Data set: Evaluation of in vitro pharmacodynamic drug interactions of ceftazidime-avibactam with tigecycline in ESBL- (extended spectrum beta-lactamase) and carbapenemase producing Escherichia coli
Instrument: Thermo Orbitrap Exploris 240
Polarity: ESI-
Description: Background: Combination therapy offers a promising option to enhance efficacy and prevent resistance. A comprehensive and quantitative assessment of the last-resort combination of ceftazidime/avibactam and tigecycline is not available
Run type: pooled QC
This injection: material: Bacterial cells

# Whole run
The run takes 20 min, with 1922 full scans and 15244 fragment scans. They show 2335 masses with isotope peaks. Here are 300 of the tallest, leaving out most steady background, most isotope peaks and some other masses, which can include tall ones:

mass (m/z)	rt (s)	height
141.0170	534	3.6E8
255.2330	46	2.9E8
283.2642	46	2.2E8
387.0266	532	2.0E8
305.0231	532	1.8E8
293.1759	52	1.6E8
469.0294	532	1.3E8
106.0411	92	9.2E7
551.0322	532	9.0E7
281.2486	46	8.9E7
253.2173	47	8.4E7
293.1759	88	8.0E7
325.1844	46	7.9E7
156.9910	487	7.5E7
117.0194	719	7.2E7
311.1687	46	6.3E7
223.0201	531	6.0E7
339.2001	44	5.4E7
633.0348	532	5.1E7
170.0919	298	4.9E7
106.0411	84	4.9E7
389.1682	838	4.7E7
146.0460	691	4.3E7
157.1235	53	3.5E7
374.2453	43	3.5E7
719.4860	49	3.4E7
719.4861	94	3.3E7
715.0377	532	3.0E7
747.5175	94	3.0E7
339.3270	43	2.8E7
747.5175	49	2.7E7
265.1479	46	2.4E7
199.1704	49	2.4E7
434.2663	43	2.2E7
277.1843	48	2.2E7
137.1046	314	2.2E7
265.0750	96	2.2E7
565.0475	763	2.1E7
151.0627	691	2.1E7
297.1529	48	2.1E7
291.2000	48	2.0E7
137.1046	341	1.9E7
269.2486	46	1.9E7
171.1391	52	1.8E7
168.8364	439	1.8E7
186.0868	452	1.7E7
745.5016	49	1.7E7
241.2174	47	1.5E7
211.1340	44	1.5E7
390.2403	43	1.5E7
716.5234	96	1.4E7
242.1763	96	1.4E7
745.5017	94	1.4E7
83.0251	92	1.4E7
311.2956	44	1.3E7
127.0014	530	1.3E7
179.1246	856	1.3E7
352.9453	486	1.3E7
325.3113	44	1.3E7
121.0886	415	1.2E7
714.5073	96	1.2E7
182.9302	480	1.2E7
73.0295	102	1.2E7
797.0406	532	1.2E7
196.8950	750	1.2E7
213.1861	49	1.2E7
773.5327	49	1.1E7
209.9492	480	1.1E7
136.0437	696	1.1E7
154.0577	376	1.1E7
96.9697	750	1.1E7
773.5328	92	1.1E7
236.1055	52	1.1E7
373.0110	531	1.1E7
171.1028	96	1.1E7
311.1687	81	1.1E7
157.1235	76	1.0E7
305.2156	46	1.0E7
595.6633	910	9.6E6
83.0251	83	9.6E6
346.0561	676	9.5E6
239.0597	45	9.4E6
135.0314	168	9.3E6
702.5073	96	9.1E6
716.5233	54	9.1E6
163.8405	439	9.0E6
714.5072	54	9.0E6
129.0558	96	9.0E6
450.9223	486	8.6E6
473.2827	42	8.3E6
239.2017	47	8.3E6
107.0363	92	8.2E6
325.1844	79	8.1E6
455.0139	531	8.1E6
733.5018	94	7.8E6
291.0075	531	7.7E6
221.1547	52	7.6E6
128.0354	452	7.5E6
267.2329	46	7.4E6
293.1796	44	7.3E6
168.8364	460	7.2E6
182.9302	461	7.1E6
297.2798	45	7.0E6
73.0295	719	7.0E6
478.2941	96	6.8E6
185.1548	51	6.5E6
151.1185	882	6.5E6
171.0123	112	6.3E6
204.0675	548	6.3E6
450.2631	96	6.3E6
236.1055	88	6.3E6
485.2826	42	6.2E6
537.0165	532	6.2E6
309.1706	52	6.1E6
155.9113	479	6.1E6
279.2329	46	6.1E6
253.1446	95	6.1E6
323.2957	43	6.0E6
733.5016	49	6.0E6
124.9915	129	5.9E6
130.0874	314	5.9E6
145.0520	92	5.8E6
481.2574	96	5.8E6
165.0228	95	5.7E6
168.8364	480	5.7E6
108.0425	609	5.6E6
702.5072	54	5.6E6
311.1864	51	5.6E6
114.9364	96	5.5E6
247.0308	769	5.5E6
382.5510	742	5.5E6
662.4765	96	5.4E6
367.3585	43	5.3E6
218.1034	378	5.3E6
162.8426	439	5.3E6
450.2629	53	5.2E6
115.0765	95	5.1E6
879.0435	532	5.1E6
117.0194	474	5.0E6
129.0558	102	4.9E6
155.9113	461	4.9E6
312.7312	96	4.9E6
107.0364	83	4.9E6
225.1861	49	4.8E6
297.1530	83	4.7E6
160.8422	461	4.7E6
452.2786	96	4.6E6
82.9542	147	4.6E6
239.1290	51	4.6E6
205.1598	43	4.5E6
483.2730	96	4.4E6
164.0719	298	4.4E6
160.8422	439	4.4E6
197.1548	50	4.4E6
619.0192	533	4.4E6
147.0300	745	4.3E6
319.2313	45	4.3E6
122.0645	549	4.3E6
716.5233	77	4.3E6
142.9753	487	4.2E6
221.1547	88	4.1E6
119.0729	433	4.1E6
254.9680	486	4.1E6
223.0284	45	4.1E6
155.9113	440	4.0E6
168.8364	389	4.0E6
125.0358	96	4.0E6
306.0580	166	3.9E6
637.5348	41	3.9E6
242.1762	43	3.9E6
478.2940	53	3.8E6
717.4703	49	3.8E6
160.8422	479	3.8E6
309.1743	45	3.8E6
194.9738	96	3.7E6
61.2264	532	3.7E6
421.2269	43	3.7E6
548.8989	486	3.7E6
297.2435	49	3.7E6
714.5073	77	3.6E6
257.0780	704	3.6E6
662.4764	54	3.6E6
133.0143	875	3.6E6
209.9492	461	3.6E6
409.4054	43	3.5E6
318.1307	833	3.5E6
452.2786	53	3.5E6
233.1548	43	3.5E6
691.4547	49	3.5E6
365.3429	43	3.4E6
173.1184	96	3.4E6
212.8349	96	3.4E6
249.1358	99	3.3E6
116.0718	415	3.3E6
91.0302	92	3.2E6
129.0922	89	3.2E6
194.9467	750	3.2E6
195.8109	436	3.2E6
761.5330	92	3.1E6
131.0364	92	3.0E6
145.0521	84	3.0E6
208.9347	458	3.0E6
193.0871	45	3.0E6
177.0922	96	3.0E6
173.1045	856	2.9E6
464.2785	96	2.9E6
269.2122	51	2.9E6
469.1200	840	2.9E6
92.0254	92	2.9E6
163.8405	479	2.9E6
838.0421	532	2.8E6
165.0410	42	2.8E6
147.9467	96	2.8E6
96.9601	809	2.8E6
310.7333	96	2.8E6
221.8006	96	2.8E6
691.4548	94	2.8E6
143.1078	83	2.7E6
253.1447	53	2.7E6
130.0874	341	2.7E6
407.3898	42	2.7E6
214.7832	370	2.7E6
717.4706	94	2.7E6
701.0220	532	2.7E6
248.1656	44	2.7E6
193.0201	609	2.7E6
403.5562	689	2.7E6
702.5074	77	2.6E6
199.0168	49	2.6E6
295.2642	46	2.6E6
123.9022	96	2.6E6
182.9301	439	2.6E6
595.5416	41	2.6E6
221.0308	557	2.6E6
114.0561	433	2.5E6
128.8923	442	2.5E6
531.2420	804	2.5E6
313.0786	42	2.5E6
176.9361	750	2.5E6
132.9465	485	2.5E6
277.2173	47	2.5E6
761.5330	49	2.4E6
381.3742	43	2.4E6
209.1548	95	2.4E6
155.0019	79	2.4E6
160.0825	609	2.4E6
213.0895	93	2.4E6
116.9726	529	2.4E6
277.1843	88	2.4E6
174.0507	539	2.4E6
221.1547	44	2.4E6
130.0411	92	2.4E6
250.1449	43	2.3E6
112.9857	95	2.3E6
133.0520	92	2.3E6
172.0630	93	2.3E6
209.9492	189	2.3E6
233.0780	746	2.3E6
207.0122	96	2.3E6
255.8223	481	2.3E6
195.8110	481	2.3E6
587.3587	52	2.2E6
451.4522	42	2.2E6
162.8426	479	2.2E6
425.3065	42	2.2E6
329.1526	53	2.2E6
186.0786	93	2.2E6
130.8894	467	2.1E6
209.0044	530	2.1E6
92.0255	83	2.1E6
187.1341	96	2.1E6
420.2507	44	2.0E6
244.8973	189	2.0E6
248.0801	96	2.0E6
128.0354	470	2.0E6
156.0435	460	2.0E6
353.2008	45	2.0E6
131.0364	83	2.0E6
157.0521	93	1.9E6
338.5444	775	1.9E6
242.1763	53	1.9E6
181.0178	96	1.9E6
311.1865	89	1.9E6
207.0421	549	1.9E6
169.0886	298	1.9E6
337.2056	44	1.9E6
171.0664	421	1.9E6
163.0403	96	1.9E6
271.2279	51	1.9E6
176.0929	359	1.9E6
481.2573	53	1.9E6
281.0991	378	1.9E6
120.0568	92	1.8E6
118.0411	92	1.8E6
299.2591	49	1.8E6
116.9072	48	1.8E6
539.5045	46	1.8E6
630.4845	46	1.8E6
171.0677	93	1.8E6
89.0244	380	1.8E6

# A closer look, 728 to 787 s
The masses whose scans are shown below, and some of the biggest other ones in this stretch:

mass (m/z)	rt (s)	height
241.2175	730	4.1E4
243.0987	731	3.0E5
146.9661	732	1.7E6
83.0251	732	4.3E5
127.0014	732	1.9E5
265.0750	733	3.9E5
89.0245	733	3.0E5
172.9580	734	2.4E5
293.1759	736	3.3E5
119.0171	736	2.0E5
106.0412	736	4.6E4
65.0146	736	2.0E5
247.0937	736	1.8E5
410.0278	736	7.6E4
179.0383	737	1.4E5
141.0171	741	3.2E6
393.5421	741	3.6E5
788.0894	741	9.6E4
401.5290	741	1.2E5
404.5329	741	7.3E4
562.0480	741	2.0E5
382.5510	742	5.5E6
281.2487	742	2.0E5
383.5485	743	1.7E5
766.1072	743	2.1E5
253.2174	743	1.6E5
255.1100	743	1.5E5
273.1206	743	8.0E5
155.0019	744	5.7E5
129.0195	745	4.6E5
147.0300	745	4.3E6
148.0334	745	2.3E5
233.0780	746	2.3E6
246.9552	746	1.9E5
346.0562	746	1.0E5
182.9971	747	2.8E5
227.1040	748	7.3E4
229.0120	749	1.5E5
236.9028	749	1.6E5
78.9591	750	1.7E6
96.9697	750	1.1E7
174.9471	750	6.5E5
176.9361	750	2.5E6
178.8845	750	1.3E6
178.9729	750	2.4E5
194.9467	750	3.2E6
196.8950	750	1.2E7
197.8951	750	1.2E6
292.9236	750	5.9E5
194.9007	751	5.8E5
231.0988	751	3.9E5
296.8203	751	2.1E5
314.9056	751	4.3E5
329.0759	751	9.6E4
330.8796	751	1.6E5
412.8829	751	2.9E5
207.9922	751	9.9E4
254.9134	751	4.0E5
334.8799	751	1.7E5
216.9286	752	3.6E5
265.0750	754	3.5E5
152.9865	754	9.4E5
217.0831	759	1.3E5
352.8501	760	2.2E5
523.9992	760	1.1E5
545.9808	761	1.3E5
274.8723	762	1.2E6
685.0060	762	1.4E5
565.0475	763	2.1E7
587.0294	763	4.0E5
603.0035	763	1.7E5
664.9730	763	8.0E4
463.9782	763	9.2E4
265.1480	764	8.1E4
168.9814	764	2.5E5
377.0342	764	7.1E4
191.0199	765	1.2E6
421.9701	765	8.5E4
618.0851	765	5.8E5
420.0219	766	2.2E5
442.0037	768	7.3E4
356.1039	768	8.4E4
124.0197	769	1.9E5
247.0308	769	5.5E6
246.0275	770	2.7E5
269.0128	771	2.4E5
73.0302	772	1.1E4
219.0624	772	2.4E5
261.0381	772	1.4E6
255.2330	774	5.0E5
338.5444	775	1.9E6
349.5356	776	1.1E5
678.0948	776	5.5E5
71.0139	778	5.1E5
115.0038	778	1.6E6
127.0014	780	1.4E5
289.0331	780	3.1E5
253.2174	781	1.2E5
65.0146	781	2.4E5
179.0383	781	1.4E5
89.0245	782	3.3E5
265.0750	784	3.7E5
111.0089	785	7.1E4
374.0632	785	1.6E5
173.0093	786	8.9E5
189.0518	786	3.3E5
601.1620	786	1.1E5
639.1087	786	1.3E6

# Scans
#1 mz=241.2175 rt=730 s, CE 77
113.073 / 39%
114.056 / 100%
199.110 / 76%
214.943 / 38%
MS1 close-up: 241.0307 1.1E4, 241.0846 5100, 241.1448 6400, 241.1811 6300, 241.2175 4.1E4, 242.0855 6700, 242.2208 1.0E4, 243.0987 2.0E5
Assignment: Ion formula C15H29O2-; adduct and structure open. Some main peaks are unassigned, so the spectrum may be mixed.

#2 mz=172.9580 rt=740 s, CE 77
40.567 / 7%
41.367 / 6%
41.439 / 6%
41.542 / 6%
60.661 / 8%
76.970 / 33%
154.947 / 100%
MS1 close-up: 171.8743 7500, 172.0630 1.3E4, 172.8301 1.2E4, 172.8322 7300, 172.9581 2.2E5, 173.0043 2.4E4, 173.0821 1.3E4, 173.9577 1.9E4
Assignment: Best ion formula, uncertain: C2H5O5S2-. This scan alone may not settle the call.
Peak assignments: 154.947 = C2H3O4S2- (loss of H2O); 76.970 = CHO2S- (loss of CH4O3S)

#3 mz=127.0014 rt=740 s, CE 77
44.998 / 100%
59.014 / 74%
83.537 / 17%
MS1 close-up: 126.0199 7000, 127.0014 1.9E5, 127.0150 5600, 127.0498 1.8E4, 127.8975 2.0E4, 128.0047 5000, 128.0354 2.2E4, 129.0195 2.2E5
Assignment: Likely salt cluster ion: C3H4O4Na-.

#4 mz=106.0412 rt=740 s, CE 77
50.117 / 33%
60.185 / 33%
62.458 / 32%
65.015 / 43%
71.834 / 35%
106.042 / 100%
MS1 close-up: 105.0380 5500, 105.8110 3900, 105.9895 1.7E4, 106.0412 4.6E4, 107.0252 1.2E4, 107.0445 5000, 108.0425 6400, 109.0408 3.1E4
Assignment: Ion formula C5H4N3-; adduct and structure open. This scan alone may not settle the call.

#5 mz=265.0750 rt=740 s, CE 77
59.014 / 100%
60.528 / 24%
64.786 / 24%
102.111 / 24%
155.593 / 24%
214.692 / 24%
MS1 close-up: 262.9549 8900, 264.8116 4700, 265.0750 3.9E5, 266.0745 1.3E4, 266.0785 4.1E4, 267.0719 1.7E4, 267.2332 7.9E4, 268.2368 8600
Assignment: Best ion formula, uncertain: C10H17O6S-. This scan alone may not settle the call. Some main peaks are unassigned, so the spectrum may be mixed.

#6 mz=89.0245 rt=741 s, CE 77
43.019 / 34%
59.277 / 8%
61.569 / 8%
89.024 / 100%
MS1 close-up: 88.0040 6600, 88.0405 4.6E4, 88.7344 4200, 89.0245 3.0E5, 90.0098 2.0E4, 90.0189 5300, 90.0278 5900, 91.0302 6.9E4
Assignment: Ion formula C3H5O3-; adduct and structure open. This scan alone may not settle the call.
Peak assignments: 89.024 = C3H5O3- precursor; 43.019 = C2H3O- (loss of CH2O2)

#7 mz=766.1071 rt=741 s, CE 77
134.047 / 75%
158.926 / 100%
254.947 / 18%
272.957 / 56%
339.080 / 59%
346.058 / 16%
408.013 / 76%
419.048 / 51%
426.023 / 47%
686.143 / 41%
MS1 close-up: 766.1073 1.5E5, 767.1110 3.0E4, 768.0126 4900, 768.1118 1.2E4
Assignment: [M-H]- of C21H36N7O16P3S; best candidate, uncertain: Coenzyme a, CC(C)(COP(=O)(O)OP(=O)(O)OCC1OC(n2cnc3c(N)ncnc32)C(O)C1OP(=O)(O)O)C(O)C(=O)NCCC(=O)NCCS. Class: Purine nucleotides.
Ranked candidates for C21H36N7O16P3S [M-H]-: Coenzyme a, CC(C)(COP(=O)(O)OP(=O)(O)OCC1OC(n2cnc3c(N)ncnc32)C(O)C1OP(=O)(O)O)C(O)C(=O)NCCC(=O)NCCS (62%); CC(C)(COP(=O)(O)OP(=O)(O)OCC1OC(n2cnc3c(N)ncnc32)C(OP(=O)(O)O)C1O)C(O)C(=O)NCCC(=O)NCCS (6%); other (32%)
Peak assignments: 686.143 = C21H34N7O13P2S- (loss of HPO3); 134.047 = C5H4N5-

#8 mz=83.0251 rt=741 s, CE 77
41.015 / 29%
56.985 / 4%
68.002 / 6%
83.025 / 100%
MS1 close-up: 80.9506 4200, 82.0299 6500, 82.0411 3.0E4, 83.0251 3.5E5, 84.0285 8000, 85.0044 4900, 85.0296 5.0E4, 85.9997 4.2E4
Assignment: Ion C3H3N2O-, likely [M-H]- of C3H4N2O; structure open.
Ranked candidates for C3H4N2O [M-H]-: 1,3-Dihydroimidazol-2-one, O=c1[nH]cc[nH]1 (28%); Cyanoacetamide, N#CCC(N)=O (4%); other (68%)
Peak assignments: 83.025 = C3H3N2O- precursor; 68.002 = C2N2O-•

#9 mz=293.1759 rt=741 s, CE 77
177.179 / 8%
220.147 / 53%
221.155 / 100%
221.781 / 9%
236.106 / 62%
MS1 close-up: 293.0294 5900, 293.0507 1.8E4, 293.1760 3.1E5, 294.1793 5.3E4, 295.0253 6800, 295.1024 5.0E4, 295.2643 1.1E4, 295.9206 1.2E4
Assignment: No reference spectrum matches. Formula candidates: C17H25O4-, score 0.90.

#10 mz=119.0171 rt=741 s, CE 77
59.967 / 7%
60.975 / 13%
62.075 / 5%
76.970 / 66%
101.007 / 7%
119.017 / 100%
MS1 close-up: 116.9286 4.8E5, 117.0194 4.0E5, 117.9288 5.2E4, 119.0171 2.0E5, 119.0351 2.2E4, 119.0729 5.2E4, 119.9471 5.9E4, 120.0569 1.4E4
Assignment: Best ion formula, uncertain: C4H7O2S-. Class: Sulfonyls.
Peak assignments: 119.017 = C4H7O2S- precursor; 101.007 = C4H5OS- (loss of H2O); 76.970 = CHO2S- (loss of C3H6); 60.975 = CHOS- (loss of C3H6O)

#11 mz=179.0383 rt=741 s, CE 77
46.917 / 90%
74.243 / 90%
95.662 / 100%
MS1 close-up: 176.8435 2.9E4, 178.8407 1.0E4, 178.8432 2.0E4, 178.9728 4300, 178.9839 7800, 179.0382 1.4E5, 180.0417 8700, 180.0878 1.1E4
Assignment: Likely inorganic or metal-containing ion. This scan alone may not settle the call.

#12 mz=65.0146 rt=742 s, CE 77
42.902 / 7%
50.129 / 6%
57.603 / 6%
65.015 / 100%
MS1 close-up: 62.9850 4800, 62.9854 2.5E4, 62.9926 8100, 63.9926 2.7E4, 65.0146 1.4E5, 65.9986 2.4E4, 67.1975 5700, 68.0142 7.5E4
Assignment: Best ion formula, uncertain: C3HN2-. This scan alone may not settle the call.

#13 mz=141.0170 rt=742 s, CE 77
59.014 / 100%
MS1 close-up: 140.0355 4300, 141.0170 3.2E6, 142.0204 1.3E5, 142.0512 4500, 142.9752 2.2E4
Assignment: Best ion formula, uncertain: C4H6NaO4-. Another ion of the same compound would help confirm this.
Peak assignments: 59.014 = C2H3O2- (loss of C2H3NaO2)

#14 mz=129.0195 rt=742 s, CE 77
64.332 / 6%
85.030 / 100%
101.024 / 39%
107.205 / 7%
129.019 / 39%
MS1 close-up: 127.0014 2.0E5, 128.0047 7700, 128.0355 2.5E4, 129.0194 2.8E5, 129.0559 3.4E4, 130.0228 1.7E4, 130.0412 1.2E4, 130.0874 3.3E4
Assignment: Ion C5H5O4-, likely [M-H]- of C5H6O4; structure open.
Ranked candidates for C5H6O4 [M-H]-: 2,5-dioxopentanoic acid, O=CCCC(=O)C(=O)O (10%); Acetylpyruvic acid, CC(=O)CC(=O)C(=O)O (4%); other (86%)
Peak assignments: 129.019 = C5H5O4- precursor; 101.024 = C4H5O3- (loss of CO); 85.030 = C4H5O2- (loss of CO2)

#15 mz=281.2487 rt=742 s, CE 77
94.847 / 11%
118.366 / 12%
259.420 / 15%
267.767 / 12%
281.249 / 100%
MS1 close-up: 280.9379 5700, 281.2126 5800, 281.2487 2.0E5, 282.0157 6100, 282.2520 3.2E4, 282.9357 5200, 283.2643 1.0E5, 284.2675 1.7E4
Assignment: Best ion formula, uncertain: C18H33O2-. This scan alone may not settle the call.

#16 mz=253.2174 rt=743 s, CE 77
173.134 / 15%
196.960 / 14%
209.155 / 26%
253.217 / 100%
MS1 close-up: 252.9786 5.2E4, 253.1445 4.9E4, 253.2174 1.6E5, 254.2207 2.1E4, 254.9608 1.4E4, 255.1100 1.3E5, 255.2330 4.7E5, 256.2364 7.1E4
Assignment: Tentatively the lipid FA 16:1 (C16H30O2, [M-H]-).
Peak assignments: 253.217 = C16H29O2- precursor; 209.155 = C13H21O2- (loss of C3H8); 173.134 = C13H17-

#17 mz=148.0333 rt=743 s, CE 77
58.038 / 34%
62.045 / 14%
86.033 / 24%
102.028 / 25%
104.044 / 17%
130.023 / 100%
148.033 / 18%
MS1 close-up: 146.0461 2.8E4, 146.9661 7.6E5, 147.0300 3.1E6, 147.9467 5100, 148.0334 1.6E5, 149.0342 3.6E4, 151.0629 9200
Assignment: Ion formula C5H7O5-; adduct and structure open. The selected precursor is its M+1 isotope peak.

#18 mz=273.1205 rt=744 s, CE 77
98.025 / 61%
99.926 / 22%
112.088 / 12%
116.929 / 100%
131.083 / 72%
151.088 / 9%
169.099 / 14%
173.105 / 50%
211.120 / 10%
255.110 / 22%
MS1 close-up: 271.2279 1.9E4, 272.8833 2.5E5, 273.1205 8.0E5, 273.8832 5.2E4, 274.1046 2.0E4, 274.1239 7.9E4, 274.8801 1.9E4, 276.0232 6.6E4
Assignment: Ion C10H17N4O5-, likely [M-H]- of C10H18N4O5; structure open. Class: Carboxylic acids and derivatives.
Ranked candidates for C10H18N4O5 [M-H]-: 5-carbamimidamido-2-(3-carboxypropanoylamino)pentanoic acid, NC(N)=NCCCC(NC(=O)CCC(=O)O)C(=O)O (37%); other (63%)
Peak assignments: 255.110 = C10H15N4O4- (loss of H2O); 211.120 = C9H15N4O2- (loss of CH2O3); 173.105 = C6H13N4O2-; 169.099 = C8H13N2O2-; 151.088 = C8H11N2O-; 131.083 = C5H11N2O2-; 112.088 = C5H10N3-; 98.025 = C4H4NO2-

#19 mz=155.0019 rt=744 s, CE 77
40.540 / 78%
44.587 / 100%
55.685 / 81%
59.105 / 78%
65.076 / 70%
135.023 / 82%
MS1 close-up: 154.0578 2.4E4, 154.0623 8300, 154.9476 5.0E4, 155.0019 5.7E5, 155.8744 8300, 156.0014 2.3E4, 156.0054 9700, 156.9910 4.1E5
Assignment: Best ion formula, uncertain: C3H7O5S-. This scan alone may not settle the call. Some main peaks are unassigned, so the spectrum may be mixed.

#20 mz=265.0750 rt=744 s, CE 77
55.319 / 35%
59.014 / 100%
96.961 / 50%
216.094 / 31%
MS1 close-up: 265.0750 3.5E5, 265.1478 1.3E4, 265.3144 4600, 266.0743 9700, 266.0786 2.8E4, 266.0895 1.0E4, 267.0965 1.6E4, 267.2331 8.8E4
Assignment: Best ion formula, uncertain: C10H17O6S-. This scan alone may not settle the call.
Peak assignments: 96.961 = HO4S-; 59.014 = C2H3O2-

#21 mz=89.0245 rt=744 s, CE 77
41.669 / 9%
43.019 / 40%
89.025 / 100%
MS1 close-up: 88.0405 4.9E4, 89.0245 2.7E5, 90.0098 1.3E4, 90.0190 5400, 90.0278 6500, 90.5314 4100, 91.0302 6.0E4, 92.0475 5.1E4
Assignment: Ion formula C3H5O3-; adduct and structure open. This scan alone may not settle the call.
Peak assignments: 89.025 = C3H5O3- precursor; 43.019 = C2H3O- (loss of CH2O2)

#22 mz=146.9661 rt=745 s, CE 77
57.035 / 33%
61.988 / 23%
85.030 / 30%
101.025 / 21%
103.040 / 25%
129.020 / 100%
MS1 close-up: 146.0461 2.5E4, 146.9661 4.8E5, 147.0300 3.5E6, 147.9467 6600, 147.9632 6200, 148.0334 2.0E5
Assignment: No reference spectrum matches. Formula: undetermined. The spectrum may be mixed.

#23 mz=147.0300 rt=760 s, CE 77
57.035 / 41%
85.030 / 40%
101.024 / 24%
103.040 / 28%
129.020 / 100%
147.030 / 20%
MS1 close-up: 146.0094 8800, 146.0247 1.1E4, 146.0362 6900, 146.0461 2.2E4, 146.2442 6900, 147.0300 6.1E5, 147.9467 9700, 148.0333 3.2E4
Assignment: 2-Hydroxyglutaric acid, C5H8O5, [M-H]-, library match (level 2). SMILES C(O)(CCC(=O)O)C(=O)O The spectrum does not separate it from 3-Hydroxyglutaric acid (O=C(O)CC(O)CC(=O)O). (Organic acids and derivatives / Hydroxy acids and derivatives).
Peak assignments: 147.030 = C5H7O5- precursor; 129.020 = C5H5O4- (loss of H2O); 103.040 = C4H7O3- (loss of CO2); 101.024 = C4H5O3- (loss of CH2O2); 85.030 = C4H5O2- (loss of CH2O3); 57.035 = C3H5O- (loss of C2H2O4)

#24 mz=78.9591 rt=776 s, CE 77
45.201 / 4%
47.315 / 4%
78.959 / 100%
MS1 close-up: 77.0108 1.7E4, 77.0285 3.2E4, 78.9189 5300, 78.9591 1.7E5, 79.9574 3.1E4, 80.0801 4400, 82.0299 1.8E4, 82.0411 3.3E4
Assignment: Best ion formula, uncertain: CClO2-. This scan alone may not settle the call.

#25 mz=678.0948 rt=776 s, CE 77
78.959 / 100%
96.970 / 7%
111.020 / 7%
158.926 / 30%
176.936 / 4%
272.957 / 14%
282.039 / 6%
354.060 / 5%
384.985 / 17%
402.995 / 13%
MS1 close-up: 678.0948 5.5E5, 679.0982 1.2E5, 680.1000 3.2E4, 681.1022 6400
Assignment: [M-H]- of C20H31N3O19P2, probably UDP-N-acetylmuramic acid, CC(=O)NC1C(OP(=O)(O)OP(=O)(O)OCC2OC(n3ccc(=O)[nH]c3=O)C(O)C2O)OC(CO)C(O)C1OC(C)C(=O)O. Class: Pyrimidine nucleotides.
Ranked candidates for C20H31N3O19P2 [M-H]-: UDP-N-acetylmuramic acid, CC(=O)NC1C(OP(=O)(O)OP(=O)(O)OCC2OC(n3ccc(=O)[nH]c3=O)C(O)C2O)OC(CO)C(O)C1OC(C)C(=O)O (71%); CC(=O)NC1C(OP(=O)(O)OP(=O)(O)OCC2OC(n3ccc(=O)[nH]c3=O)C(O)C2O)OC(CO)C(O)C1OC(=O)CCO (7%); other (22%)
Peak assignments: 354.060 = C11H17NO10P- (*P(=O)(O)OC1OC(CO)C(O)C(OC(C)C(=O)O)C1NC(C)=O); 282.039 = C8H13NO8P-; 272.957 = C5H7O9P2-; 111.020 = C4H3N2O2- (*n1ccc(=O)[nH]c1=O); 96.970 = H2O4P- dihydrogen phosphate; 78.959 = O3P- metaphosphate

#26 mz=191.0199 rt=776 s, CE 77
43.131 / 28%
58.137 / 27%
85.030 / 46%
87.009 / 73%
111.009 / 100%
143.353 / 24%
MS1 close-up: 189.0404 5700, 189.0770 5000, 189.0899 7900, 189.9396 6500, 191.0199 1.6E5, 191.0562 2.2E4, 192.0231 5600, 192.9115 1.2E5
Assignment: [M-H]- of C6H8O7; probably Citric acid, O=C(O)CC(O)(CC(=O)O)C(=O)O or a near isomer. Class: Carboxylic acids and derivatives.
Ranked candidates for C6H8O7 [M-H]-: Citric acid, O=C(O)CC(O)(CC(=O)O)C(=O)O (44%); other (56%)
Peak assignments: 111.009 = C5H3O3- (loss of CH4O4); 87.009 = C3H3O3-; 85.030 = C4H5O2-

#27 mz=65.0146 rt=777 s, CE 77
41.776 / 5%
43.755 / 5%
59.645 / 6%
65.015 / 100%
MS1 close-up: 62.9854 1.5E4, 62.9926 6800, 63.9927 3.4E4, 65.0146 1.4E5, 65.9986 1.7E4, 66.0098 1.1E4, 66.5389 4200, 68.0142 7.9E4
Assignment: Ion formula C3HN2-; adduct and structure open. This scan alone may not settle the call.

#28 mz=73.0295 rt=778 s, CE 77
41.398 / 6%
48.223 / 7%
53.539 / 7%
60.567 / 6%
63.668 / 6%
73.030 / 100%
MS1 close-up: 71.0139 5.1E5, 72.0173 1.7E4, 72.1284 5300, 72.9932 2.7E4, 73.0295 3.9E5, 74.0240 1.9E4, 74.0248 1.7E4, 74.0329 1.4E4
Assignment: Best ion formula, uncertain: C3H5O2-. This scan alone may not settle the call.

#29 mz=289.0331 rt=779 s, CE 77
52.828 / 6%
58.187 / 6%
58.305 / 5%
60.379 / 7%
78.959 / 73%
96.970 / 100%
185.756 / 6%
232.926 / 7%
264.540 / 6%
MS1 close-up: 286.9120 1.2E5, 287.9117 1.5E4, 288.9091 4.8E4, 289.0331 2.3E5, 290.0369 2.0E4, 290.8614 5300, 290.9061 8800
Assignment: Ion C7H14O10P-, likely [M-H]- of C7H15O10P; structure open. This scan alone may not settle the call.
Ranked candidates: glycero-manno-heptose 7-phosphate, O=P(O)(O)OCC(O)C1OC(O)C(O)C(O)C1O as [M-H]- (31%); glycero-manno-heptose 1-phosphate, O=P(O)(O)OC1OC(C(O)CO)C(O)C(O)C1O as [M-H]- (6%); Sedoheptulose 7-phosphate, O=C(CO)C(O)C(O)C(O)C(O)COP(=O)(O)O as [M-H]- (4%); Ribulose 5-phosphate, O=C(CO)C(O)C(O)COP(=O)(O)O as [M+CH3COO]- (4%); other (55%)
Peak assignments: 96.970 = H2O4P-; 78.959 = O3P-

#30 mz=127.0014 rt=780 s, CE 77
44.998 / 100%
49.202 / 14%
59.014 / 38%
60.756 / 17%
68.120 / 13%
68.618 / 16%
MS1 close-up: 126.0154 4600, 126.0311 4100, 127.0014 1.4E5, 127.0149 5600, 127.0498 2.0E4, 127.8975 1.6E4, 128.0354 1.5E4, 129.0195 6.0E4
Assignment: Likely salt cluster ion: C3H4O4Na-.

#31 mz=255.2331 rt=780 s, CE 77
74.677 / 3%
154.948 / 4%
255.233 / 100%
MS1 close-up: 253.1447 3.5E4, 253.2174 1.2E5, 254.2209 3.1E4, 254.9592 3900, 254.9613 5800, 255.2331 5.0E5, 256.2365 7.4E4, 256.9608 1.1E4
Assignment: Ion formula C16H31O2-; adduct and structure open. This scan alone may not settle the call.

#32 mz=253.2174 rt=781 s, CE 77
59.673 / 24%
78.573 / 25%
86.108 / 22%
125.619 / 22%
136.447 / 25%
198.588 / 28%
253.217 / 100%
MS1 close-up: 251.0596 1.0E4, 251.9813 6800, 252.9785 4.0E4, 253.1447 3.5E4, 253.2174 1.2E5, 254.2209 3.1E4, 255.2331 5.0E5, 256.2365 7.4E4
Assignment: Ion formula C16H29O2-; adduct and structure open. This scan alone may not settle the call. Some main peaks are unassigned, so the spectrum may be mixed.

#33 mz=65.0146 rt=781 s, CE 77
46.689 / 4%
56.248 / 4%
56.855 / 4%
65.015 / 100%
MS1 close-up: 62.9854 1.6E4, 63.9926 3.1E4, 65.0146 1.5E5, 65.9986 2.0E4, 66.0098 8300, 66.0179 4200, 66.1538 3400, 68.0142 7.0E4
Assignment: Best ion formula, uncertain: C3HN2-. This scan alone may not settle the call.

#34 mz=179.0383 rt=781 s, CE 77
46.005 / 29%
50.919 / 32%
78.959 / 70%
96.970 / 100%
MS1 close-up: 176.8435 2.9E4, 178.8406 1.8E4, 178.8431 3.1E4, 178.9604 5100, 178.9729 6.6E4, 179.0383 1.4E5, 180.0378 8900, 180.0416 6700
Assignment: Likely inorganic or metal-containing ion. This scan alone may not settle the call.

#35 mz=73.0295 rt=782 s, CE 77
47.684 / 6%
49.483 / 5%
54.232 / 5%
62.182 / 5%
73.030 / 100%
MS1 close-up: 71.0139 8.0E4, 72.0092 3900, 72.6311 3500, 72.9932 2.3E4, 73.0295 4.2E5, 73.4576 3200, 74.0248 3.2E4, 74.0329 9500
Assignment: Best ion formula, uncertain: C3H5O2-. This scan alone may not settle the call.

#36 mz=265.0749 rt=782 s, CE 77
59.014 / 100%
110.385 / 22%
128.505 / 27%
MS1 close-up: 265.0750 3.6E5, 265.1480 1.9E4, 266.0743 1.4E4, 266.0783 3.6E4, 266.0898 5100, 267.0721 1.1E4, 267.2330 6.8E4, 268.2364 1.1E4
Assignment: Best ion formula, uncertain: C10H17O6S-. This scan alone may not settle the call.
Peak assignments: 59.014 = C2H3O2-

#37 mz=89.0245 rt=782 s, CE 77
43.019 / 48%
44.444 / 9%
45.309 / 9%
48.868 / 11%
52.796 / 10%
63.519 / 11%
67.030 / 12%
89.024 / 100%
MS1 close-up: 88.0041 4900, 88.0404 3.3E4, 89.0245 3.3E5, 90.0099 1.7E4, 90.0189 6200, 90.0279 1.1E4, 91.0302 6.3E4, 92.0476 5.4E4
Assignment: Ion formula C3H5O3-; adduct and structure open. This scan alone may not settle the call.

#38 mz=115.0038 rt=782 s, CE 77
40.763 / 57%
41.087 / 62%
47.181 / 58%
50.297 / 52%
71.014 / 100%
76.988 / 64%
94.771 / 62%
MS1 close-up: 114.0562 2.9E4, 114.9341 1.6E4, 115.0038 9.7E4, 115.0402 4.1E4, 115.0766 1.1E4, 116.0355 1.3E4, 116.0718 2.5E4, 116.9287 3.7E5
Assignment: Ion formula C4H3O4-; adduct and structure open. This scan alone may not settle the call.

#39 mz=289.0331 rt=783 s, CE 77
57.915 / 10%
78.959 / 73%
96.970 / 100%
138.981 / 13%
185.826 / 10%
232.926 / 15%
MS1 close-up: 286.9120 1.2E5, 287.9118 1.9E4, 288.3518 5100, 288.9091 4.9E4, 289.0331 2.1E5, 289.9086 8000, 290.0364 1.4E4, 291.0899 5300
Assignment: Ion C7H14O10P-, likely [M-H]- of C7H15O10P; structure open. Class: Organooxygen compounds.
Ranked candidates for C7H15O10P [M-H]-: O=C(C(O)C(O)CO)C(O)C(O)COP(=O)(O)O (29%); O=P(O)(O)OCC1(O)OC(CO)C(O)C(O)C1O (9%); glycero-manno-heptose 7-phosphate, O=P(O)(O)OCC(O)C1OC(O)C(O)C(O)C1O (6%); glycero-manno-heptose 1-phosphate, O=P(O)(O)OC1OC(C(O)CO)C(O)C(O)C1O (4%); other (52%)
Peak assignments: 138.981 = C2H4O5P-; 96.970 = H2O4P-; 78.959 = O3P-

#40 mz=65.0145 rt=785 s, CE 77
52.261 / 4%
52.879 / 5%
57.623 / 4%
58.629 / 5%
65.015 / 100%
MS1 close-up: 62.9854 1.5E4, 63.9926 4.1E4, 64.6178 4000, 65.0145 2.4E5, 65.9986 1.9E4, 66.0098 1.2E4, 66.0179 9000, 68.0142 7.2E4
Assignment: Ion formula C3HN2-; adduct and structure open. This scan alone may not settle the call.

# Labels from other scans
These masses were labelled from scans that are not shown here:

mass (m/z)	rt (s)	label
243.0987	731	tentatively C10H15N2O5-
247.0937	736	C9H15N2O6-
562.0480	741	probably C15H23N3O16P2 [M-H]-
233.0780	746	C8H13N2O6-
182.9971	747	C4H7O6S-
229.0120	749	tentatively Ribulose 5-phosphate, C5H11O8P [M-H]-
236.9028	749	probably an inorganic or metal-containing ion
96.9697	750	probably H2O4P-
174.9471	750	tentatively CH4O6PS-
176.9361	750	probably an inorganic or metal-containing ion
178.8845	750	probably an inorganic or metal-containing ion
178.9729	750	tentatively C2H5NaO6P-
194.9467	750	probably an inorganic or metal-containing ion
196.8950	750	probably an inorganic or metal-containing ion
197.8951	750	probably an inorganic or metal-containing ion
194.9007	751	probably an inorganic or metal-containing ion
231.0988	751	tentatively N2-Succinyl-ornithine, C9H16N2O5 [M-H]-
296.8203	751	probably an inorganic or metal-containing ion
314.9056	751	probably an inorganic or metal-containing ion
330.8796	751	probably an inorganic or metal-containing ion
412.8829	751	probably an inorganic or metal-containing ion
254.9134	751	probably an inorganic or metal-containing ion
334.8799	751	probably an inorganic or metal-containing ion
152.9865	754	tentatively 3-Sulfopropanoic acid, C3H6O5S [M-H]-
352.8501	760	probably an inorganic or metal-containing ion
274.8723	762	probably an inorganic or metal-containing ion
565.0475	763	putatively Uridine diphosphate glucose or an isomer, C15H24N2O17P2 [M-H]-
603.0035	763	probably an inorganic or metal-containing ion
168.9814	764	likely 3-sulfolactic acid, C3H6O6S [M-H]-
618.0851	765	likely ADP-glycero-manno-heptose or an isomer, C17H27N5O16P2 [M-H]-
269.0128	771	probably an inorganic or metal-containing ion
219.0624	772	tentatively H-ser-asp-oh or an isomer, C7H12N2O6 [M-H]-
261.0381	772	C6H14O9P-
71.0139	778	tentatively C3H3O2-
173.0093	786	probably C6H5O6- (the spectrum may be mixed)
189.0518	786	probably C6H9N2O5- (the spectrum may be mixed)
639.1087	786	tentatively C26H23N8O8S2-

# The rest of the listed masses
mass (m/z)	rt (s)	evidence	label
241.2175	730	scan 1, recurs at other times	probably C15H29O2- (the spectrum may be mixed) (perhaps background, or a peak's tail)
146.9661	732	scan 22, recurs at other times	no label (perhaps background, or a peak's tail)
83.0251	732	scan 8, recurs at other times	probably C3H4N2O [M-H]- (perhaps background, or a peak's tail)
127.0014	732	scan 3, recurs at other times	probably a salt cluster ion (perhaps background, or a peak's tail)
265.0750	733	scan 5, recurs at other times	tentatively C10H17O6S- (the spectrum may be mixed) (perhaps background, or a peak's tail)
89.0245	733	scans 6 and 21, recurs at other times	probably C3H5O3- (perhaps background, or a peak's tail)
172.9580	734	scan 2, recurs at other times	tentatively C2H5O5S2- (perhaps background, or a peak's tail)
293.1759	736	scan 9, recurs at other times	no label (perhaps background, or a peak's tail)
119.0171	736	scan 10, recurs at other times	tentatively C4H7O2S- (perhaps background, or a peak's tail)
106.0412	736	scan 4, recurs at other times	probably C5H4N3- (perhaps background, or a peak's tail)
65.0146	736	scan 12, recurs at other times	tentatively C3HN2- (perhaps background, or a peak's tail)
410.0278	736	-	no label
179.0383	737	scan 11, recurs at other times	probably an inorganic or metal-containing ion (perhaps background, or a peak's tail)
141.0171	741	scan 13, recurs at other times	tentatively C4H6NaO4- (perhaps background, or a peak's tail)
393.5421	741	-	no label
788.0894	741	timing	probably [M+Na-2H]- of the molecule that gives 766.1072 (tentatively Coenzyme a)
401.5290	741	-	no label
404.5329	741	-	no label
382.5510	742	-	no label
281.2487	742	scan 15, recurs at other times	tentatively C18H33O2- (perhaps background, or a peak's tail)
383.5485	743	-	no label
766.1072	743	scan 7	tentatively Coenzyme a, C21H36N7O16P3S [M-H]-
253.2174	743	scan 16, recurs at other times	tentatively FA 16:1, C16H30O2 [M-H]- (perhaps background, or a peak's tail)
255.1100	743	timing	probably [M-H-H2O]- of the molecule that gives 273.1206 (C10H18N4O5)
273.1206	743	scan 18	probably C10H18N4O5 [M-H]-
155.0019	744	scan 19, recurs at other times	tentatively C3H7O5S- (the spectrum may be mixed) (perhaps background, or a peak's tail)
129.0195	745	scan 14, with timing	probably [M-H-H2O]- of the molecule that gives 147.0300 (putatively 2-Hydroxyglutaric acid or an isomer)
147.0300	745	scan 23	putatively 2-Hydroxyglutaric acid or an isomer, C5H8O5 [M-H]-
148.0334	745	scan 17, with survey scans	probably an isotope peak of 147.0300
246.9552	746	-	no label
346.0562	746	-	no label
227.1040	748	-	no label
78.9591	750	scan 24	tentatively CClO2-
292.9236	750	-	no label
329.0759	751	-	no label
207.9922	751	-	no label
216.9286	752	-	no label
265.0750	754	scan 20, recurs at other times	tentatively C10H17O6S- (perhaps background, or a peak's tail)
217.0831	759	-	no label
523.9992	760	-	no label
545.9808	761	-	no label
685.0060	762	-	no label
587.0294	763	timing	probably [M+Na-2H]- of the molecule that gives 565.0475 (putatively Uridine diphosphate glucose or an isomer)
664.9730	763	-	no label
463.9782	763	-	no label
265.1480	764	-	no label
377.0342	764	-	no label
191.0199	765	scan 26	likely Citric acid or an isomer, C6H8O7 [M-H]-
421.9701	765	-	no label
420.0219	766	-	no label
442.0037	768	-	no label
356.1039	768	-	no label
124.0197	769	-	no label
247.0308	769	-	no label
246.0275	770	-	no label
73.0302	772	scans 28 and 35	tentatively C3H5O2-
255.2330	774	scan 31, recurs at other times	probably C16H31O2- (perhaps background, or a peak's tail)
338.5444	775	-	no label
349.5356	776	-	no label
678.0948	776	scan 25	likely UDP-N-acetylmuramic acid, C20H31N3O19P2 [M-H]-
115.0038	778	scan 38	probably C4H3O4-
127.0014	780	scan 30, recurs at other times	probably a salt cluster ion (perhaps background, or a peak's tail)
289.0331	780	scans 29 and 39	probably C7H15O10P [M-H]-
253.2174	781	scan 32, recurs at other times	probably C16H29O2- (the spectrum may be mixed) (perhaps background, or a peak's tail)
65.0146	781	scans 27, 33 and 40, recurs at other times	probably C3HN2- (perhaps background, or a peak's tail)
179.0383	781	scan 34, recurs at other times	probably an inorganic or metal-containing ion (perhaps background, or a peak's tail)
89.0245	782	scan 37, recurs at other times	probably C3H5O3- (perhaps background, or a peak's tail)
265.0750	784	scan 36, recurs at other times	tentatively C10H17O6S- (perhaps background, or a peak's tail)
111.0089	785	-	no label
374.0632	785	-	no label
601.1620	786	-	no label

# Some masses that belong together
- At 743 s, 2 masses probably come from one molecule, tentatively Coenzyme a (C21H36N7O16P3S): 766.1072 [M-H]- and 788.0894 [M+Na-2H]-.
- At 743 s, 2 masses probably come from one molecule, C10H18N4O5: 273.1206 [M-H]- and 255.1100 [M-H-H2O]-.
- At 745 s, 2 masses probably come from one molecule, putatively 2-Hydroxyglutaric acid or an isomer (C5H8O5): 147.0300 [M-H]- and 129.0195 [M-H-H2O]-.
- At 763 s, 2 masses probably come from one molecule, putatively Uridine diphosphate glucose or an isomer (C15H24N2O17P2): 565.0475 [M-H]- and 587.0294 [M+Na-2H]-.